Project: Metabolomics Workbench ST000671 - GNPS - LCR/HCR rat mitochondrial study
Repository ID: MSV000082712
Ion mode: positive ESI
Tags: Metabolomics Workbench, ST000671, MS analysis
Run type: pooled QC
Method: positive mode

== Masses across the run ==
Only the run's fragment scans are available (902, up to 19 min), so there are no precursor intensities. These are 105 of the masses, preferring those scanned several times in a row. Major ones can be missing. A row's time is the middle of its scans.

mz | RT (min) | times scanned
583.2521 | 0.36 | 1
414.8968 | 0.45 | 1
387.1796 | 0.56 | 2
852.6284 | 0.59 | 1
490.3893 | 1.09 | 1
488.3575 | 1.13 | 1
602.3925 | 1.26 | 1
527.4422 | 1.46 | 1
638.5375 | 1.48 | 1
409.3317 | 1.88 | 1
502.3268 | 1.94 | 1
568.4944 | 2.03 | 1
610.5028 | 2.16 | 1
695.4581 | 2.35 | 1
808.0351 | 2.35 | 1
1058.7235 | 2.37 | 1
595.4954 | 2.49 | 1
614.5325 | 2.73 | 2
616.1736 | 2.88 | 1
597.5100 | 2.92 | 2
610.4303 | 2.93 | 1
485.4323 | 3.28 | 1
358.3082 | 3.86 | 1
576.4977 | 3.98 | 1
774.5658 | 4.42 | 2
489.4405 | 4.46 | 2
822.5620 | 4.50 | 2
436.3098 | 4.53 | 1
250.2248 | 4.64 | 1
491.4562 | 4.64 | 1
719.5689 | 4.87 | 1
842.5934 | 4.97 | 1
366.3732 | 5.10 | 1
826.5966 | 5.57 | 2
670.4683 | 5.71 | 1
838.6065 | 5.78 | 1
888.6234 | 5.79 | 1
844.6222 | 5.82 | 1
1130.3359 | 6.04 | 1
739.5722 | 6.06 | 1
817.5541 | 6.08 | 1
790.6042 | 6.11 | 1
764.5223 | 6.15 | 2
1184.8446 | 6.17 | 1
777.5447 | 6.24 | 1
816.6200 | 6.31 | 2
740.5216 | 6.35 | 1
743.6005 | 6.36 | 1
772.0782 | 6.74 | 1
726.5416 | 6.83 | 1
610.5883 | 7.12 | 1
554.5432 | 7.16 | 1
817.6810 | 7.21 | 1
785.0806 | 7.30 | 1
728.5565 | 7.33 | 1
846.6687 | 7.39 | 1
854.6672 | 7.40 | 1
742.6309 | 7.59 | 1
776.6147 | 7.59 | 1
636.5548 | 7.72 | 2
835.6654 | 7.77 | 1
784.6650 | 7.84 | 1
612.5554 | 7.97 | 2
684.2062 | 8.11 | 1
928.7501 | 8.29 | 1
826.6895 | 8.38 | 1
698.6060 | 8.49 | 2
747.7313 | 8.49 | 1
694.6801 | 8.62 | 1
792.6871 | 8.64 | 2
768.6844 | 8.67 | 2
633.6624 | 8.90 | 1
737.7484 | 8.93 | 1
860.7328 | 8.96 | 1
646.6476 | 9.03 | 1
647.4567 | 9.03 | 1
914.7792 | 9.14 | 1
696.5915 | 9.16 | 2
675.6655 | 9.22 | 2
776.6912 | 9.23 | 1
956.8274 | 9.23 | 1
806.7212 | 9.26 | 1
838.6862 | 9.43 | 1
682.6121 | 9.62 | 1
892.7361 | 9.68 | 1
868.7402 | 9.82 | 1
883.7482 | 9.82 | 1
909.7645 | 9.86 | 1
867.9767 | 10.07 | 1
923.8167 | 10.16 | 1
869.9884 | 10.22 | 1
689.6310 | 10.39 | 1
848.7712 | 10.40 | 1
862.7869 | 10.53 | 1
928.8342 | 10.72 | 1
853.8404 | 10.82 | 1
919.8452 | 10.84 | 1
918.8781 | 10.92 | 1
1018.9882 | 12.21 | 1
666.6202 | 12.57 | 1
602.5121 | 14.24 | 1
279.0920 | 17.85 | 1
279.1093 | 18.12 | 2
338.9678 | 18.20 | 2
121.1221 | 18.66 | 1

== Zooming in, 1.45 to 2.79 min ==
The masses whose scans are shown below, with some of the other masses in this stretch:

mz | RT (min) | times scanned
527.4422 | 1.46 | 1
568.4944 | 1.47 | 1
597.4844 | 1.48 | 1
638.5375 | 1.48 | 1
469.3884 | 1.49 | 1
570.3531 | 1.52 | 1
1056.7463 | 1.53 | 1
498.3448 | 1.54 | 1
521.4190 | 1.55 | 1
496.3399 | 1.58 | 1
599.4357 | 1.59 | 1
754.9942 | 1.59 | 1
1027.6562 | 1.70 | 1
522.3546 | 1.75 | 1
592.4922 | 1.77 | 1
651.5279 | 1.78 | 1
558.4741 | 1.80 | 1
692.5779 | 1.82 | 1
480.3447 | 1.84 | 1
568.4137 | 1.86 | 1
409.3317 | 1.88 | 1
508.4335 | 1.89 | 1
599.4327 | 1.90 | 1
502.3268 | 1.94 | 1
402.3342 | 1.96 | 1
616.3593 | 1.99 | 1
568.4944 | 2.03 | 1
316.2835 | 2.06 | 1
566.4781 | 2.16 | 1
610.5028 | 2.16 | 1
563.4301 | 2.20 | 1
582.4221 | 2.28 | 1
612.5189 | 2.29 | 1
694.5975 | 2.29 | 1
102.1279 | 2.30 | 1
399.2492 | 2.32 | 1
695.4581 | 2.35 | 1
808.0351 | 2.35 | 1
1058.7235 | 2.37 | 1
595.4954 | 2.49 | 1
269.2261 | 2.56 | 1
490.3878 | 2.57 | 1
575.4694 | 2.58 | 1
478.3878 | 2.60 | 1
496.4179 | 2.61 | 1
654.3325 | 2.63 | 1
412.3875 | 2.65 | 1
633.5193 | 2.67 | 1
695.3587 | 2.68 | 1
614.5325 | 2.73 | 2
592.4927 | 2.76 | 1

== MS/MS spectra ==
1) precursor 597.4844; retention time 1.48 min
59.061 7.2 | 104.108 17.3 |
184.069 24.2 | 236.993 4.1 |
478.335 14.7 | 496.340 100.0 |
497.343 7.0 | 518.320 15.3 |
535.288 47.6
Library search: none. Formula: undetermined. Fragments with one fitting formula: 104.108 C5H14NO+, 59.061 C2H7N2+. Often a marker: 104.108 (choline); isomers are possible.

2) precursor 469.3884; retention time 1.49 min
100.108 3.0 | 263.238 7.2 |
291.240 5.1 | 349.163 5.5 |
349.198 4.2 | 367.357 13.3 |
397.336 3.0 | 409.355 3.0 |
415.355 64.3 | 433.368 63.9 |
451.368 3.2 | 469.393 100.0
Ion C28H53O5+, likely [M+H]+ of C28H52O5; structure open.
Assigned peaks:
469.393 C28H53O5+ precursor
433.368 C28H49O3+ (loss of 2 H2O)
415.355 C28H47O2+ (loss of 3 H2O)
367.357 C24H47O2+
263.238 C18H31O+

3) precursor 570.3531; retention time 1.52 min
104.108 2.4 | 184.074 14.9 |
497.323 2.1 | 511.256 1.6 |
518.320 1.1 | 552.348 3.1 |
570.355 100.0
Fragments are those of a lysophosphatidylcholine. Mass fits LPC 22:5, C30H52NO7P, as [M+H]+.
Assigned peaks:
570.355 C30H53NO7P+ precursor
552.348 C30H51NO6P+ (loss of H2O)
184.074 C5H15NO4P+
104.108 C5H14NO+

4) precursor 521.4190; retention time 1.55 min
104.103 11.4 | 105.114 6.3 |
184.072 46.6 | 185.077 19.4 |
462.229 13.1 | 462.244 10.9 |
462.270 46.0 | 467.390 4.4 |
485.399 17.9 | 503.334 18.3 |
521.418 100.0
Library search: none. Formula: undetermined. Precursor loses 2 H2O to 485.399. Fragments with one fitting formula: 105.114 C3H13N4+.

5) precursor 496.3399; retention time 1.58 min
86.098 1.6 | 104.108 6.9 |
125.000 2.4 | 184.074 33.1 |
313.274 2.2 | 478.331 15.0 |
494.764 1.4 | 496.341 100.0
[M+H]+ of LPC 16:0, C24H50NO7P (rule-based lipid annotation). Branching and the place of the chain on the backbone are not determined.
Assigned peaks:
496.341 C24H51NO7P+ precursor
478.331 C24H49NO6P+ (loss of H2O)
313.274 C19H37O3+
184.074 C5H15NO4P+
125.000 C2H6O4P+
104.108 C5H14NO+

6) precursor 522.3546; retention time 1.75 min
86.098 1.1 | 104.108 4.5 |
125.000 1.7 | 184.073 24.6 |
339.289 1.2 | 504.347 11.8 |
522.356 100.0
Level 3: LPC 18:1 | C26H52NO7P | [M+H]+. Double-bond position and branching are not determined.
Assigned peaks:
522.356 C26H53NO7P+ precursor
504.347 C26H51NO6P+ (loss of H2O)
339.289 C21H39O3+
184.073 C5H15NO4P+
125.000 C2H6O4P+
104.108 C5H14NO+

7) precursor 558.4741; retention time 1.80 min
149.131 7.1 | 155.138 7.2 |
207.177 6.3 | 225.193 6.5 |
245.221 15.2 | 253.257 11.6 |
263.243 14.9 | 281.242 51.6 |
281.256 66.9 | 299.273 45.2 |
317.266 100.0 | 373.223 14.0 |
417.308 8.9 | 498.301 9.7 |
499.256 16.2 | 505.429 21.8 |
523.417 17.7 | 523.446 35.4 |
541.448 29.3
Tentative composition C32H64NO6+. This scan alone may not settle the call.

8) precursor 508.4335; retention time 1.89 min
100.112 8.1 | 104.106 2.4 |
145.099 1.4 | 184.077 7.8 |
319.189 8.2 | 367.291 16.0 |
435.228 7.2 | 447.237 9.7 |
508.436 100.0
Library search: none. Formula: undetermined. Fragments with one fitting formula: 104.106 C5H14NO+, 100.112 C6H14N+.

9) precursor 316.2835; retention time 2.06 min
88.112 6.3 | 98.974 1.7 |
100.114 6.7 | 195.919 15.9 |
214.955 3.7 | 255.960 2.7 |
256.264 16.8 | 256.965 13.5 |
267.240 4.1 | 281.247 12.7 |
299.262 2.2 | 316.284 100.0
Composition C18H38NO3+; not identified further.

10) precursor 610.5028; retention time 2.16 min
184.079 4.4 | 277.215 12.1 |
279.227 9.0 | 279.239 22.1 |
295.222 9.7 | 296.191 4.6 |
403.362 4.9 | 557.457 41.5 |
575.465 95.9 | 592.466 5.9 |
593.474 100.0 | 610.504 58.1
Tentative composition C36H68NO6+. This scan alone may not settle the call.
Assigned peaks:
610.504 C36H68NO6+ precursor
575.465 C36H63O5+ (loss of H2O + NH3)
557.457 C36H61O4+ (loss of 2 H2O + NH3)
277.215 C18H29O2+

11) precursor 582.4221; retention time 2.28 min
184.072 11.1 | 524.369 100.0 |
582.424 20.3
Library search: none. Formula: undetermined.

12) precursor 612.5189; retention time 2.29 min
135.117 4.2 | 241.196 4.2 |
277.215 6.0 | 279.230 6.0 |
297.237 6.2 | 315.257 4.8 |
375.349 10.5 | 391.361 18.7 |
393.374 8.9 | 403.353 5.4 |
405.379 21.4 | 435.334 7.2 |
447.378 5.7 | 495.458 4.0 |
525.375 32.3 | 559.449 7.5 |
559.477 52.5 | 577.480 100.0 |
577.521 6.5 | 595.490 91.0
Tentative composition C36H70NO6+. Another ion of the same compound would help confirm this.

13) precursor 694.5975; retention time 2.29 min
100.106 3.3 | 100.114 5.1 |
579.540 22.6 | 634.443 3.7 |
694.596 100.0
Tentative composition C42H80NO6+.
Assigned peaks:
694.596 C42H80NO6+ precursor
579.540 C40H69NO+•

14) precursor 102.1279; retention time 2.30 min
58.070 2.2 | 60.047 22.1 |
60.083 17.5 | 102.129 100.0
Tentative composition C6H16N+.

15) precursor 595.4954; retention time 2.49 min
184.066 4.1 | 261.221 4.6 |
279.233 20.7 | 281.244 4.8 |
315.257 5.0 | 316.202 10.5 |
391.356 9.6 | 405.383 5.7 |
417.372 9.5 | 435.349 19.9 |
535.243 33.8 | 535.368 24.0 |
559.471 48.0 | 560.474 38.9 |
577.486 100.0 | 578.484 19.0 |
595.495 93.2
Ion C36H67O6+, likely [M+H]+ of C36H66O6; structure open.
Assigned peaks:
595.495 C36H67O6+ precursor
577.486 C36H65O5+ (loss of H2O)
559.471 C36H63O4+ (loss of 2 H2O)
435.349 C27H47O4+
417.372 C28H49O2+
391.356 C26H47O2+
316.202 C20H28O3+•
279.233 C18H31O2+
261.221 C18H29O+
Structure candidates for C36H66O6 [M+H]+, most likely first:
CCCCCCC(O)CC=CCCCCCCC(C(=O)O)C(=CCC(O)CCCCCC)CCCCCCCC(=O)O (17%)
CCCCCCC(O)CC=CCCCCCCC(C(=O)O)C(=CCCCCCCCCO)CCCCCCCC(=O)O (8%)
CCCCCCC1C=CC(CCCCCCCC(=O)O)C(C(O)C(O)CCCCCCCC(=O)O)C1CCCCCC (in silico) (3%)
something else (72%)

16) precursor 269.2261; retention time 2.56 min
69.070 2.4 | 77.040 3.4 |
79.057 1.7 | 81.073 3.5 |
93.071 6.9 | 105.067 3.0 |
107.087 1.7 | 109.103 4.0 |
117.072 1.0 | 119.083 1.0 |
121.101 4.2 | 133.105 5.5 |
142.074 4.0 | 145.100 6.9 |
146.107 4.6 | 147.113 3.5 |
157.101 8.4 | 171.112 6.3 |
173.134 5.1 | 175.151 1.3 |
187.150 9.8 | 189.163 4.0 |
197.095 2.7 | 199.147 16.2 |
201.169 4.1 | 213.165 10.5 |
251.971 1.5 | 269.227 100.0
Tentative composition C20H29+.
Assigned peaks:
269.227 C20H29+ precursor
213.165 C16H21+ (loss of C4H8)
199.147 C15H19+ (loss of C5H10)
187.150 C14H19+ (loss of C6H10)
173.134 C13H17+ (loss of C7H12)
157.101 C12H13+
121.101 C9H13+
93.071 C7H9+
77.040 C6H5+
69.070 C5H9+

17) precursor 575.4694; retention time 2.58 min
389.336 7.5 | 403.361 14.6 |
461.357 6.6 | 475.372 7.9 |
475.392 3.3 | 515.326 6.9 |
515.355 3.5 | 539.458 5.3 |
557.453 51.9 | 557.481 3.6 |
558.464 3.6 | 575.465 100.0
Tentative composition C36H63O5+. This scan alone may not settle the call.

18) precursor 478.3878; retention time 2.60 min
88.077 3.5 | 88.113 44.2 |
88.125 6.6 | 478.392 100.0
Tentative composition C29H52NO4+. This scan alone may not settle the call.

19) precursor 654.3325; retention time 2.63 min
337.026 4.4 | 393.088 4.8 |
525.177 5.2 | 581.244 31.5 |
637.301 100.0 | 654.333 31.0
Tentative composition C33H54NO8P2+. This scan alone may not settle the call.

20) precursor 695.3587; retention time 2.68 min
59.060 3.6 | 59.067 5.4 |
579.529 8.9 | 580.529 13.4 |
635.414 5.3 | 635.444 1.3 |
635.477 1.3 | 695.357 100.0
Tentative composition C35H57N2O8P2+. Another ion of the same compound would help confirm this.

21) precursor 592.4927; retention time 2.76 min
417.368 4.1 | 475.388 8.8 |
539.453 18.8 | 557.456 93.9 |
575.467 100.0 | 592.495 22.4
Ion C36H66NO5+, likely [M+NH4]+ of C36H62O5; structure open. This scan alone may not settle the call.
Assigned peaks:
592.495 C36H66NO5+ precursor
575.467 C36H63O5+ (loss of NH3)
557.456 C36H61O4+ (loss of H2O + NH3)

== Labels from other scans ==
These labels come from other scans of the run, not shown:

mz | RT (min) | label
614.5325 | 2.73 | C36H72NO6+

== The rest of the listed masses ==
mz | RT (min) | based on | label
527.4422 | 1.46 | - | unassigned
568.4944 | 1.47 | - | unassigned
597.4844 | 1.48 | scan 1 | unassigned
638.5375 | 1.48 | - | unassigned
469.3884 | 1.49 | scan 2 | probably C28H52O5 [M+H]+
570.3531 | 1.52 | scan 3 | LPC 22:5, C30H52NO7P [M+H]+
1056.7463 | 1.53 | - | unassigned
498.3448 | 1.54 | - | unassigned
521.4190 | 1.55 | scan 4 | unassigned
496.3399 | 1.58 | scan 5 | LPC 16:0, C24H50NO7P [M+H]+
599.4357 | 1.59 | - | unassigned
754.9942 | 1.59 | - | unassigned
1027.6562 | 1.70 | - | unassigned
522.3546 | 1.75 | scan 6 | LPC 18:1, C26H52NO7P [M+H]+
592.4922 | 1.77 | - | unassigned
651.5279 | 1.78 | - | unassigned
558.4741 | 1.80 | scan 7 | tentatively C32H64NO6+
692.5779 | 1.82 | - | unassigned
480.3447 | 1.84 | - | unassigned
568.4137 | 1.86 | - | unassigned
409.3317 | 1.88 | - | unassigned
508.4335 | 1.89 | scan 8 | unassigned
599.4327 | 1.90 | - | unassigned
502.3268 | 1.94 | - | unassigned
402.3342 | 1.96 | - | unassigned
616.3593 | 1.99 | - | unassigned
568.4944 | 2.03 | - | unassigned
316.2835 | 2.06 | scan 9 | probably C18H38NO3+
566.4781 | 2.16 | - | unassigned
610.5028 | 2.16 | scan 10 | tentatively C36H68NO6+
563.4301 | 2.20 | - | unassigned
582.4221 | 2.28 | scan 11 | unassigned
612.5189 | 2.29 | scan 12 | tentatively C36H70NO6+
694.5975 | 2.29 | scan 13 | tentatively C42H80NO6+
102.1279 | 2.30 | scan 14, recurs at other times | tentatively C6H16N+ (perhaps background, or a peak's tail)
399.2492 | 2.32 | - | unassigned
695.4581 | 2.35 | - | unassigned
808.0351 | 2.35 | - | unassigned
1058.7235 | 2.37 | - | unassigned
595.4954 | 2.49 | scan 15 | probably C36H66O6 [M+H]+
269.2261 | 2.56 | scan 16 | tentatively C20H29+
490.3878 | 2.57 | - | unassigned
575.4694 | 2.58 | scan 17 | tentatively C36H63O5+
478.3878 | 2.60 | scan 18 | tentatively C29H52NO4+
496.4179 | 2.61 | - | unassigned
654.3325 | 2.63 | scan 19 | tentatively C33H54NO8P2+
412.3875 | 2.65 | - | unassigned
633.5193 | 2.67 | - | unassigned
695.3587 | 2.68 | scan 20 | tentatively C35H57N2O8P2+
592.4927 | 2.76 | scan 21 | probably C36H62O5 [M+NH4]+